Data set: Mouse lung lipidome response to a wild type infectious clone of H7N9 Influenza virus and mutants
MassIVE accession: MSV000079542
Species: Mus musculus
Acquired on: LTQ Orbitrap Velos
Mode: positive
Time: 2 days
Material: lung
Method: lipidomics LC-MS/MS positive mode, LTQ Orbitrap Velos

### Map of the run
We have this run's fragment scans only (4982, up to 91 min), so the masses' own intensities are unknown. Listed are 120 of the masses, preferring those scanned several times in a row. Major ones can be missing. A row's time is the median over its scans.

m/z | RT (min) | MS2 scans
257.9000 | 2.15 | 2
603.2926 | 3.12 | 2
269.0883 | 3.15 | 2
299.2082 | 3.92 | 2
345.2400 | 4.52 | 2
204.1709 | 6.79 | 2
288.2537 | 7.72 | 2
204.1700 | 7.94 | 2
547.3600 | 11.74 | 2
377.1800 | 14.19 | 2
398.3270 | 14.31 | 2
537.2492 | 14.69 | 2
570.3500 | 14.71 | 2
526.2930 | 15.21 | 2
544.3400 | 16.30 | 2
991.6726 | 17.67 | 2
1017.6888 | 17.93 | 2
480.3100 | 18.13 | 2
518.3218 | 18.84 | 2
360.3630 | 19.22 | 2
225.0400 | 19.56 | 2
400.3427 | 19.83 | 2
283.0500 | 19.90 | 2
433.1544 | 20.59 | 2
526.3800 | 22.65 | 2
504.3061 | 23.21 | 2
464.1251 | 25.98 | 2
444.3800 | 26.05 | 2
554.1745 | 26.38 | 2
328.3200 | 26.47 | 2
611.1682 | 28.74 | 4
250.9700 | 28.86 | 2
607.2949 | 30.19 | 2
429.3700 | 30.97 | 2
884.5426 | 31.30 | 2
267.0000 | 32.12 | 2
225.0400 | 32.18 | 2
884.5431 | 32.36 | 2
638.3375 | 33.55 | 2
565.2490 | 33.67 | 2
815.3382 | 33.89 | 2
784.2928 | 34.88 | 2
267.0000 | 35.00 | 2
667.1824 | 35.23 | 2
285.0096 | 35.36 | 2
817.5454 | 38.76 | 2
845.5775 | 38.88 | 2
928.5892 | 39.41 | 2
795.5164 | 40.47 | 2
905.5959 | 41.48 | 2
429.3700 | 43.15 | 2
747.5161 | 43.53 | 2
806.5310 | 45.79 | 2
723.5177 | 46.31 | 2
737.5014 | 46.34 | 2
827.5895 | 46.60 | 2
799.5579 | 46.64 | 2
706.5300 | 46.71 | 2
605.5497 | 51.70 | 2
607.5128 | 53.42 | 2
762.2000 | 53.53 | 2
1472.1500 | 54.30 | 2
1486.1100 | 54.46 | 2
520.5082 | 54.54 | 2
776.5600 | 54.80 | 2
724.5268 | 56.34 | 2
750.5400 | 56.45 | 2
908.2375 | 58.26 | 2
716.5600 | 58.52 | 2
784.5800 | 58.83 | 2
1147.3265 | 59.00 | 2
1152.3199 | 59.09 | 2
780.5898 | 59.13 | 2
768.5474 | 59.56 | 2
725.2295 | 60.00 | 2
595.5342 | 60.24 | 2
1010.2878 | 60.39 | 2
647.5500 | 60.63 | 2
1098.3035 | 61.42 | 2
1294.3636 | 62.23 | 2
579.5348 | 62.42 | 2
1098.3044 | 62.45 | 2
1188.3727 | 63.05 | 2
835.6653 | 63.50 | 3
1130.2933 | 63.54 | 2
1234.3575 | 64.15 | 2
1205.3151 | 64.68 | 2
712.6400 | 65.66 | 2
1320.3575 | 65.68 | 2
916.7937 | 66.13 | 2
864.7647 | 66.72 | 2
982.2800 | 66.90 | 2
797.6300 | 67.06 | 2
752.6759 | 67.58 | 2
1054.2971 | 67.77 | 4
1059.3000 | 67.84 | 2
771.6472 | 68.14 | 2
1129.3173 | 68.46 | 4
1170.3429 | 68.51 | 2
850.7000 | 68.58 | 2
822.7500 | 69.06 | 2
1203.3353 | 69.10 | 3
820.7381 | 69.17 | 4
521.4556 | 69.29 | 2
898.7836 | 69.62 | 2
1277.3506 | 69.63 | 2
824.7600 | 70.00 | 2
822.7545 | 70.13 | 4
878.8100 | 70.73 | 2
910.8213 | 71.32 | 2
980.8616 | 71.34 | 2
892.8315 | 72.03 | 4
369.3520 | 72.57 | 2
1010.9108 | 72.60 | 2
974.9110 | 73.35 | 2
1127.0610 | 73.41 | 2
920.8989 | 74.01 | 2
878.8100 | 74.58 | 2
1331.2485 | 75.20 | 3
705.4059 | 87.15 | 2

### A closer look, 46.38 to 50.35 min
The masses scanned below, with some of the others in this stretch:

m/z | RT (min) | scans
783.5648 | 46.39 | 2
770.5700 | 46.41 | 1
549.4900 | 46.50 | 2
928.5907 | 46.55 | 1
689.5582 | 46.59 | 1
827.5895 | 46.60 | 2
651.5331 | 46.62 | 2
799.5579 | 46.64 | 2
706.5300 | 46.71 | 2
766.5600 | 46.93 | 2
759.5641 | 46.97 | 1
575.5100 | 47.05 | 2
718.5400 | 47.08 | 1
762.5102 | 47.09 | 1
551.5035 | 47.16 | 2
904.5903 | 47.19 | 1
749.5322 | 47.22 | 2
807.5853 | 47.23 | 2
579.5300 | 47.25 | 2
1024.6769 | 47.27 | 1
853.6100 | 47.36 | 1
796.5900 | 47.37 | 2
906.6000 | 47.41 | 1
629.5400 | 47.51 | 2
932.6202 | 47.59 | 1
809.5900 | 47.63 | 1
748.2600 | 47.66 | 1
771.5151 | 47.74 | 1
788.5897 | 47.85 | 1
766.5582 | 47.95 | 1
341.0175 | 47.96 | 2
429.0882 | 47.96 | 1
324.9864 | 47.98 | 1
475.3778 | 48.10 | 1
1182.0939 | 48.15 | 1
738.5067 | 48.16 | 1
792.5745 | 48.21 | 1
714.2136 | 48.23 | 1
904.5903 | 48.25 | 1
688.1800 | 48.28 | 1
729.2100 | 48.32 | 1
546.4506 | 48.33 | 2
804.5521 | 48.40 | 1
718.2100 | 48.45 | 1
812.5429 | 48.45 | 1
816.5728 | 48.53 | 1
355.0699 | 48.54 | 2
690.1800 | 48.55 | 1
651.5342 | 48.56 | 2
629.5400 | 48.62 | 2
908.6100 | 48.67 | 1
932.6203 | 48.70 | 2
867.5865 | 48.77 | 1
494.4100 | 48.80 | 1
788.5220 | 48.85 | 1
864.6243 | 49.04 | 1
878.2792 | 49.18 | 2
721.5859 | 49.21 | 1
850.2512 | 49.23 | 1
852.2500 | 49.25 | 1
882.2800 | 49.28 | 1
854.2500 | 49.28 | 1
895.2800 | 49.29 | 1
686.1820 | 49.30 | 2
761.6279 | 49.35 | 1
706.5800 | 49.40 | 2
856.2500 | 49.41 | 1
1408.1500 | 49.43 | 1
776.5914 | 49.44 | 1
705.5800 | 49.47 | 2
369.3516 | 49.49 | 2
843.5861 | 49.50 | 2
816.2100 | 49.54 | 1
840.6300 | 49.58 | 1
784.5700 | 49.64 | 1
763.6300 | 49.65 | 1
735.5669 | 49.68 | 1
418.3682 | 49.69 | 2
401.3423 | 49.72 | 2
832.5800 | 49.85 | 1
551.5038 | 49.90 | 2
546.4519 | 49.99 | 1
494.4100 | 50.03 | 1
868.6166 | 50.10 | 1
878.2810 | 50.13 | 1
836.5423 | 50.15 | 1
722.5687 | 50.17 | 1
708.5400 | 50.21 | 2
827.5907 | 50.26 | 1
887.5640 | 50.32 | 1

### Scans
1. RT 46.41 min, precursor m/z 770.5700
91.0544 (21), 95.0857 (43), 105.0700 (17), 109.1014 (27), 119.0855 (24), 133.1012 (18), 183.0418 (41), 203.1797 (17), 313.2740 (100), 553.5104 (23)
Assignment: Probably PE 38:3, C43H80NO8P, as [M+H]+.
Assigned peaks: 313.2740 C19H37O3+ | 203.1797 C15H23+ | 183.0418 C5H12O5P+ | 133.1012 C10H13+ | 119.0855 C9H11+ | 109.1014 C8H13+ | 105.0700 C8H9+ | 95.0857 C7H11+ | 91.0544 C7H7+

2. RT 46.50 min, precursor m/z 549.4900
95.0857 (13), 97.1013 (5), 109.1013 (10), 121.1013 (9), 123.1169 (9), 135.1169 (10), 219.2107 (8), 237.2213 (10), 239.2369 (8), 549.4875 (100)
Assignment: C35H65O4+; most likely C35H66O5 as [M+H-H2O]+. No structure assigned. Likely class: Glycerolipids.
Assigned peaks: 549.4875 C35H65O4+ (precursor) | 239.2369 C16H31O+ | 237.2213 C16H29O+ | 219.2107 C16H27+ | 135.1169 C10H15+ | 123.1169 C9H15+ | 121.1013 C9H13+ | 109.1013 C8H13+ | 97.1013 C7H13+ | 95.0857 C7H11+

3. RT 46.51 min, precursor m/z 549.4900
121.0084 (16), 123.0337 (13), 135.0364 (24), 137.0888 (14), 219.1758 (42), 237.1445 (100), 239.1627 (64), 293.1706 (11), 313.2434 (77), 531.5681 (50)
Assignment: The ion is C35H65O4+. A better scan would help confirm this.

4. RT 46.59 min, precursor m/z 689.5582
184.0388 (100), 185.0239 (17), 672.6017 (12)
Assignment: Ion formula probably C38H78N2O6P+.

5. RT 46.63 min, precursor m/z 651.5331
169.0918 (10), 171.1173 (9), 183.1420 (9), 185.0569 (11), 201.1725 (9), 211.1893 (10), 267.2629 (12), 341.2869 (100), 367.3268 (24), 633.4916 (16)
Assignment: The ion is C43H71O4+. A better scan would help confirm this.

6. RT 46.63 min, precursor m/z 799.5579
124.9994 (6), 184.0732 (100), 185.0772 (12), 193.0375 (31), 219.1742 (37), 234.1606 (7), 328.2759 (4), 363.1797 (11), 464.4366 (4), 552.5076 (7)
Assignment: Ion formula probably C43H80N2O9P+. Another ion of the same compound would help confirm this.
Assigned peaks: 219.1742 C15H23O+ | 193.0375 C5H10N2O4P+ | 184.0732 C5H15NO4P+ | 124.9994 C2H6O4P+

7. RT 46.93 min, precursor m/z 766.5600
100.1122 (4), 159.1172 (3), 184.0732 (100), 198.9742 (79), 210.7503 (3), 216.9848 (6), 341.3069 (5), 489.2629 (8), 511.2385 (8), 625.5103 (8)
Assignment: Ion formula probably C40H81NO10P+. A better scan would help confirm this.
Assigned peaks: 341.3069 C21H41O3+ | 184.0732 C5H15NO4P+

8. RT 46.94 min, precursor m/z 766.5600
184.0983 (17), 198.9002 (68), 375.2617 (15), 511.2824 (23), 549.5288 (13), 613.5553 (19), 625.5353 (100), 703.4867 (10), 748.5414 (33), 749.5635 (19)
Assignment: Ion formula probably C40H81NO10P+. A better scan would help confirm this.

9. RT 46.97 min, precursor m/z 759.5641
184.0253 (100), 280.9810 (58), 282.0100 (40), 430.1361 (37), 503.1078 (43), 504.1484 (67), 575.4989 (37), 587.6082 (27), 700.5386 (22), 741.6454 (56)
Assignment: Tentatively the lipid PE 36:3 (C41H76NO8P, [M+NH4]+).

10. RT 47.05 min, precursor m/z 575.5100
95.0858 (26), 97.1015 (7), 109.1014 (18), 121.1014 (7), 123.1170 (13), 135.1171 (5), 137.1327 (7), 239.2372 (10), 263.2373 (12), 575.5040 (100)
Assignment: Small ions: 137.1327 C10H17+, 135.1171 C10H15+, 123.1170 C9H15+, 121.1014 C9H13+, 109.1014 C8H13+, 97.1015 C7H13+, 95.0858 C7H11+.

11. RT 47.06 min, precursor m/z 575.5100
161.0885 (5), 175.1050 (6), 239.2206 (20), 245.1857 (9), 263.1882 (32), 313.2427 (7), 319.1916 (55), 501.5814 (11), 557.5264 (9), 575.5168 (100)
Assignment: No confident match or formula.

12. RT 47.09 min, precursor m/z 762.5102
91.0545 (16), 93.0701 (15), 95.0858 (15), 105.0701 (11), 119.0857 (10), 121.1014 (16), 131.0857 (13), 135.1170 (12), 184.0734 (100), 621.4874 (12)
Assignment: The ion is C43H73NO8P+. Likely class: Glycerophospholipids.
Assigned peaks: 184.0734 C5H15NO4P+ | 135.1170 C10H15+ | 131.0857 C10H11+ | 121.1014 C9H13+ | 119.0857 C9H11+ | 105.0701 C8H9+ | 95.0858 C7H11+ | 93.0701 C7H9+ | 91.0545 C7H7+

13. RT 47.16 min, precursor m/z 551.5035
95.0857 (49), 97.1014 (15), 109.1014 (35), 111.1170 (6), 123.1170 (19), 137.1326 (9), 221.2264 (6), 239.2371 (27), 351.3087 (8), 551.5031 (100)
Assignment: The ion is C35H67O4+. Likely class: Glycerolipids.
Assigned peaks: 551.5031 C35H67O4+ (precursor) | 239.2371 C16H31O+ | 221.2264 C16H29+ | 137.1326 C10H17+ | 123.1170 C9H15+ | 111.1170 C8H15+ | 109.1014 C8H13+ | 97.1014 C7H13+ | 95.0857 C7H11+

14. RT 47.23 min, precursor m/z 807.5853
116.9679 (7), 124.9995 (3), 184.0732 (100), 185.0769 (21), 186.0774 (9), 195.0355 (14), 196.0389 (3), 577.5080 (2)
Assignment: Probably PC 34:2;O2, C42H80NO10P, as [M+NH4]+.
Assigned peaks: 184.0732 C5H15NO4P+

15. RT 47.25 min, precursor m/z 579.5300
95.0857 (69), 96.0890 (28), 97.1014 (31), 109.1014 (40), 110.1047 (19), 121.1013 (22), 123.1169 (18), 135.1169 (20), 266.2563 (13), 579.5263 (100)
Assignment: Small ions: 135.1169 C10H15+, 123.1169 C9H15+, 121.1013 C9H13+, 109.1014 C8H13+, 97.1014 C7H13+, 95.0857 C7H11+.

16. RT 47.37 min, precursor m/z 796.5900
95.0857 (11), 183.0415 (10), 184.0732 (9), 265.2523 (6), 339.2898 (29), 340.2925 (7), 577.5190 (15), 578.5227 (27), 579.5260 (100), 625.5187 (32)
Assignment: Small ions: 95.0857 C7H11+.

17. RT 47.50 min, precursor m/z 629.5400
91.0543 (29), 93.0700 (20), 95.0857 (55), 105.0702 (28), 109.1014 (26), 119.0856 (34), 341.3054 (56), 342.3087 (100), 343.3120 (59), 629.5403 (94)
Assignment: Small ions: 119.0856 C9H11+, 109.1014 C8H13+, 105.0702 C8H9+, 95.0857 C7H11+, 93.0700 C7H9+, 91.0543 C7H7+.

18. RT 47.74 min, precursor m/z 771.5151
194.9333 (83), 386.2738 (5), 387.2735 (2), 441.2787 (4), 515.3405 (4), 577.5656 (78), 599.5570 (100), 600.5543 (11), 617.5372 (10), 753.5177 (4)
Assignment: Ion formula probably C40H77NaO10P+. Another ion of the same compound would help confirm this.

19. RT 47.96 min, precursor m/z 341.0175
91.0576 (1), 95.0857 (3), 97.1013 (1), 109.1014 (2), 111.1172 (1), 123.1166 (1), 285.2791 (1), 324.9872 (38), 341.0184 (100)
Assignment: Small ions: 109.1014 C8H13+, 95.0857 C7H11+. Ranked ion formulas (unconfirmed): C10H15O9P2+ 0.18.

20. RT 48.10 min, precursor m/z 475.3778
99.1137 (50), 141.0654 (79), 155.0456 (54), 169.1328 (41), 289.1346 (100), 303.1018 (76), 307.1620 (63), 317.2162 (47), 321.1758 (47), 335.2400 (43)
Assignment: Small ions: 155.0456 C6H7N2O3+, 141.0654 C6H9N2O2+.

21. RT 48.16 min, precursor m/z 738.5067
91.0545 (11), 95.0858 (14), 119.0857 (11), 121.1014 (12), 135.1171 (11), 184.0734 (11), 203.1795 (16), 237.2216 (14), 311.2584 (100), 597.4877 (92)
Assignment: The ion is C41H73NO8P+. Likely class: Glycerophospholipids.
Assigned peaks: 597.4877 C39H65O4+ | 311.2584 C19H35O3+ | 237.2216 C16H29O+ | 203.1795 C15H23+ | 184.0734 C5H15NO4P+ | 135.1171 C10H15+ | 121.1014 C9H13+ | 119.0857 C9H11+ | 95.0858 C7H11+ | 91.0545 C7H7+

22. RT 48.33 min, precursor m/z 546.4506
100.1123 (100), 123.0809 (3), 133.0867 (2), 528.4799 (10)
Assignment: Ion formula probably C34H60NO4+.
Assigned peaks: 100.1123 C6H14N+

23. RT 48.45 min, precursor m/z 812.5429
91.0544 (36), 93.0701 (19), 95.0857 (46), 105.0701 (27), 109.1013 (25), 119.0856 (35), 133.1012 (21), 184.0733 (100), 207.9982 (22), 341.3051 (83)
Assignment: C44H79NO10P+; most likely C44H78NO10P as [M+H]+. No structure assigned. Likely class: Glycerophospholipids.
Assigned peaks: 341.3051 C21H41O3+ | 184.0733 C5H15NO4P+ | 133.1012 C10H13+ | 119.0856 C9H11+ | 109.1013 C8H13+ | 105.0701 C8H9+ | 95.0857 C7H11+ | 93.0701 C7H9+ | 91.0544 C7H7+

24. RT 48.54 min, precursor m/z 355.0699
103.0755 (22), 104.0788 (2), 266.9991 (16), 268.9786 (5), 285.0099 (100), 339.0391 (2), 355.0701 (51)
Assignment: Likely siloxane background ion.

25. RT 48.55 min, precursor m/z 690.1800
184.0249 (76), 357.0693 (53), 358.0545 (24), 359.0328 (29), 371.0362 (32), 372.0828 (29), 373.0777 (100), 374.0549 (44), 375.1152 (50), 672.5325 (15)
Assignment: Ranked ion formulas (unconfirmed): C33H33NNaO14+ 0.23.

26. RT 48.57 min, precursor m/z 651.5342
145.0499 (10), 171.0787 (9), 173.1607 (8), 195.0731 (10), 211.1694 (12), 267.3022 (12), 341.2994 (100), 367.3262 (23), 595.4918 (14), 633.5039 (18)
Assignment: The ion is C43H71O4+. A better scan would help confirm this. Some main peaks are unassigned, so the spectrum may be mixed.

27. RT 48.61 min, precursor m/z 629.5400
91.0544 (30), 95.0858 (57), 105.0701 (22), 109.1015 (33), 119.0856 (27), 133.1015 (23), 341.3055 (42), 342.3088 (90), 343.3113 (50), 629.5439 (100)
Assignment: Small ions: 133.1015 C10H13+, 119.0856 C9H11+, 109.1015 C8H13+, 105.0701 C8H9+, 95.0858 C7H11+, 91.0544 C7H7+.

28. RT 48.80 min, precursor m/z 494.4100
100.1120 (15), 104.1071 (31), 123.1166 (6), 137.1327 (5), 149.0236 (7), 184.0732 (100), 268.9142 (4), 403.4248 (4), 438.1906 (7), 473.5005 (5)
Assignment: Small ions: 137.1327 C10H17+, 123.1166 C9H15+, 104.1071 C5H14NO+, 100.1120 C6H14N+.

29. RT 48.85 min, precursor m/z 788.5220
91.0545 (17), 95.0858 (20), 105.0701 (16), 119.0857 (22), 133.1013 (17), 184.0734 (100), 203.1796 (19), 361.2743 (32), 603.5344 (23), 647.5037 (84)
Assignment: The ion is C45H75NO8P+. Likely class: Glycerophospholipids.
Assigned peaks: 647.5037 C43H67O4+ | 603.5344 C39H71O4+ | 361.2743 C23H37O3+ | 203.1796 C15H23+ | 184.0734 C5H15NO4P+ | 133.1013 C10H13+ | 119.0857 C9H11+ | 105.0701 C8H9+ | 95.0858 C7H11+ | 91.0545 C7H7+

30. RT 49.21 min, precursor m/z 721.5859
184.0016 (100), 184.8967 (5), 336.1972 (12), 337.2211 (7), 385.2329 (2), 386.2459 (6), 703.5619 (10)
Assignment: Ranked ion formulas (unconfirmed): C39H82N2O7P+ 0.53. The first would be C39H81N2O7P as [M+H]+. Under C39H82N2O7P+: peaks explained: 386.2459 C20H37NO4P+, 184.0016 C3H7NO6P+.

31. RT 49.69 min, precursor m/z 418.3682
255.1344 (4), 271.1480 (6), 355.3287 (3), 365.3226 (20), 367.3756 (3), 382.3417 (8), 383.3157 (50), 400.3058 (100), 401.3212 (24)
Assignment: Ion formula probably C27H48NO2+. Some main peaks are unassigned, so the spectrum may be mixed.

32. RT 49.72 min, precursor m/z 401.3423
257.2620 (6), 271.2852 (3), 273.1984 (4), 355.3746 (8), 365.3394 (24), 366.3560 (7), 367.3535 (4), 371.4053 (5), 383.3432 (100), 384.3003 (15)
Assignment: The ion is C27H45O2+. A better scan would help confirm this. Some main peaks are unassigned, so the spectrum may be mixed.

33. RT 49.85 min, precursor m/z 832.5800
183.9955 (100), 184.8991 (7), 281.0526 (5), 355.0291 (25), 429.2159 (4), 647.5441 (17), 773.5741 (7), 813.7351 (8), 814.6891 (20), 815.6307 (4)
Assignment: C48H83NO8P+; most likely C48H82NO8P as [M+H]+. No structure assigned. A better scan would help confirm this.

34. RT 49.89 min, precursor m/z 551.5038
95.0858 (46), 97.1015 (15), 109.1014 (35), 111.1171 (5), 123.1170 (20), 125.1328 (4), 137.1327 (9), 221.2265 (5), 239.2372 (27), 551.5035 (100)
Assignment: The ion is C35H67O4+. Likely class: Glycerolipids.
Assigned peaks: 551.5035 C35H67O4+ (precursor) | 239.2372 C16H31O+ | 221.2265 C16H29+ | 137.1327 C10H17+ | 125.1328 C9H17+ | 123.1170 C9H15+ | 111.1171 C8H15+ | 109.1014 C8H13+ | 97.1015 C7H13+ | 95.0858 C7H11+

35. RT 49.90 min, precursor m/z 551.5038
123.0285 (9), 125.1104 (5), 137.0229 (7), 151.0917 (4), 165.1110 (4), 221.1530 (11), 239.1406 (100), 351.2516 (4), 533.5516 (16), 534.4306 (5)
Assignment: The ion is C35H67O4+. A better scan would help confirm this.

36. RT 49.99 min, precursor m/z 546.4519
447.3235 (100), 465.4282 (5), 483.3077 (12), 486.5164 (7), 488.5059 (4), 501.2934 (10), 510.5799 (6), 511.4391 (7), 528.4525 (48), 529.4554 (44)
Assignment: The ion is C34H60NO4+. A better scan would help confirm this. Some main peaks are unassigned, so the spectrum may be mixed.

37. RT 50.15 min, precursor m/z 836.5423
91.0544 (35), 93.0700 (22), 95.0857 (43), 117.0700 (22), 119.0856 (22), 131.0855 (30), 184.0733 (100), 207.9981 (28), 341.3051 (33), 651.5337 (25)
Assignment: [M+H]+ of PS 40:6, C46H78NO10P.
Assigned peaks: 341.3051 C21H41O3+ | 184.0733 C5H15NO4P+ | 131.0855 C10H11+ | 119.0856 C9H11+ | 117.0700 C9H9+ | 95.0857 C7H11+ | 93.0700 C7H9+ | 91.0544 C7H7+

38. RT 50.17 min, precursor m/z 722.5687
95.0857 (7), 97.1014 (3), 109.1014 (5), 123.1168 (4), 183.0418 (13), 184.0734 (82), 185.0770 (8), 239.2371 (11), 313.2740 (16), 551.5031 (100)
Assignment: Ion formula probably C39H81NO8P+. Likely class: Glycerophospholipids.
Assigned peaks: 551.5031 C35H67O4+ | 313.2740 C19H37O3+ | 239.2371 C16H31O+ | 184.0734 C5H15NO4P+ | 183.0418 C5H12O5P+ | 109.1014 C8H13+ | 95.0857 C7H11+

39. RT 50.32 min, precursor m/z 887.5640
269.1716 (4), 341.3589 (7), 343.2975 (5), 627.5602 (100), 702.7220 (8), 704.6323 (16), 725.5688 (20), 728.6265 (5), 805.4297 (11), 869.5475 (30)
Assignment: Ion formula probably C47H84O13P+. Another ion of the same compound would help confirm this.
Assigned peaks: 704.6323 C45H84O5+• | 627.5602 C38H75O6+

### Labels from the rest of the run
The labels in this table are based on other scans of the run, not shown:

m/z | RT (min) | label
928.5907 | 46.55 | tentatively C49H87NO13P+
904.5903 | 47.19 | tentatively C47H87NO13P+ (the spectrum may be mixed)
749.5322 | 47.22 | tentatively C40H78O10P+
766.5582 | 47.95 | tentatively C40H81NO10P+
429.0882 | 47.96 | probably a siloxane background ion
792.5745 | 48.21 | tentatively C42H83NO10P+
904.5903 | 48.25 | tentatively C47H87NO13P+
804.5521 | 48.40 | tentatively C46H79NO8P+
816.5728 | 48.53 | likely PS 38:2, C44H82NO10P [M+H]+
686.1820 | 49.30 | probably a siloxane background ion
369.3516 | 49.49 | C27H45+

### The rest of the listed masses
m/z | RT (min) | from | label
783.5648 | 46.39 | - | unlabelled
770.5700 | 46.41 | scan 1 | likely PE 38:3, C43H80NO8P [M+H]+
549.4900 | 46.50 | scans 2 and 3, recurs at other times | probably C35H66O5 [M+H-H2O]+ (perhaps background, or a peak's tail)
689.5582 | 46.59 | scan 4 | tentatively C38H78N2O6P+
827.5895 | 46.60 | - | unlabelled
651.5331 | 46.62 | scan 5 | probably C43H71O4+
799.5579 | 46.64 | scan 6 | tentatively C43H80N2O9P+
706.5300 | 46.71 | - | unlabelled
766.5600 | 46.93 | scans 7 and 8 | tentatively C40H81NO10P+
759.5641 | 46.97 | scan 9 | tentatively PE 36:3, C41H76NO8P [M+NH4]+
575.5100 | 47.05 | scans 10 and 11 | unlabelled
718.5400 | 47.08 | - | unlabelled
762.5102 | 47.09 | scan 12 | C43H73NO8P+
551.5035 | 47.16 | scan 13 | C35H67O4+
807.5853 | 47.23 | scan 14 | likely PC 34:2;O2, C42H80NO10P [M+NH4]+
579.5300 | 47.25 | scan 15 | unlabelled
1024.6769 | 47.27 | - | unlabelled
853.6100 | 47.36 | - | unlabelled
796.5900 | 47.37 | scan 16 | unlabelled
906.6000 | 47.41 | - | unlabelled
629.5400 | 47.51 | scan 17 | unlabelled
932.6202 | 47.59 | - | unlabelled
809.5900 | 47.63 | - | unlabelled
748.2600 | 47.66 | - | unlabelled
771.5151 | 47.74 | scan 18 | tentatively C40H77NaO10P+
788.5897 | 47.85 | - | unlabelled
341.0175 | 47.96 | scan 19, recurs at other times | unlabelled (perhaps background, or a peak's tail)
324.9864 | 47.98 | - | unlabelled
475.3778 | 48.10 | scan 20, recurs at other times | unlabelled (perhaps background, or a peak's tail)
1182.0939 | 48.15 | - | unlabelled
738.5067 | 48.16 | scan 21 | C41H73NO8P+
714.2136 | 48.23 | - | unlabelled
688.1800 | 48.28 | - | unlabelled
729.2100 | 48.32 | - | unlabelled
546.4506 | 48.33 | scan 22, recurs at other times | tentatively C34H60NO4+ (perhaps background, or a peak's tail)
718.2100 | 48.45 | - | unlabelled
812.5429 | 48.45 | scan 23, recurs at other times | probably C44H78NO10P [M+H]+ (perhaps background, or a peak's tail)
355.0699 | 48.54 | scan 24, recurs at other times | probably a siloxane background ion (perhaps background, or a peak's tail)
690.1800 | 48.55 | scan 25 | unlabelled
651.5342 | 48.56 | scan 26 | probably C43H71O4+ (the spectrum may be mixed)
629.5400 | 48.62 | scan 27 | unlabelled
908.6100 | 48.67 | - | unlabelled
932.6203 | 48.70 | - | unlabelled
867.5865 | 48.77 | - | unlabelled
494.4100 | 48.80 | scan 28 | unlabelled
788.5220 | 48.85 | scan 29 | C45H75NO8P+
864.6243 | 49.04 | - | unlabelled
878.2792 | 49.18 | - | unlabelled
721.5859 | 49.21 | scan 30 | unlabelled
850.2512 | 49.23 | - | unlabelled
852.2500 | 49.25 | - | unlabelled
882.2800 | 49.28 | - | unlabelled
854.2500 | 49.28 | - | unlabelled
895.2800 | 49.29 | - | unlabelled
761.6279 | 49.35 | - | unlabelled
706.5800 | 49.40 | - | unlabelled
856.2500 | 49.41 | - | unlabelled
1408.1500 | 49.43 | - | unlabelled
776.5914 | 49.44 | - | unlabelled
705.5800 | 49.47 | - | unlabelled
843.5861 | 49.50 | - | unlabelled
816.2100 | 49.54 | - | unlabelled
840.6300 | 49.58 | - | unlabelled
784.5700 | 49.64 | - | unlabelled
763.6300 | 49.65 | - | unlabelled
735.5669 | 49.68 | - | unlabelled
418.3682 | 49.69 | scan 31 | tentatively C27H48NO2+ (the spectrum may be mixed)
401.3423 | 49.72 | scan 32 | probably C27H45O2+ (the spectrum may be mixed)
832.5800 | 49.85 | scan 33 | probably C48H82NO8P [M+H]+
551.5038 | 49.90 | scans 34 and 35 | C35H67O4+
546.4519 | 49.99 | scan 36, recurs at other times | probably C34H60NO4+ (the spectrum may be mixed) (perhaps background, or a peak's tail)
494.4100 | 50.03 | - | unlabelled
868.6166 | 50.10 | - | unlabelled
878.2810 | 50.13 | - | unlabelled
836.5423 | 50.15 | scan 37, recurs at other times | PS 40:6, C46H78NO10P [M+H]+ (perhaps background, or a peak's tail)
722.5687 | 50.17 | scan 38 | tentatively C39H81NO8P+
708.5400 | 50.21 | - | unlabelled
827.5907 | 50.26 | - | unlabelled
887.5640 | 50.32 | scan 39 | tentatively C47H84O13P+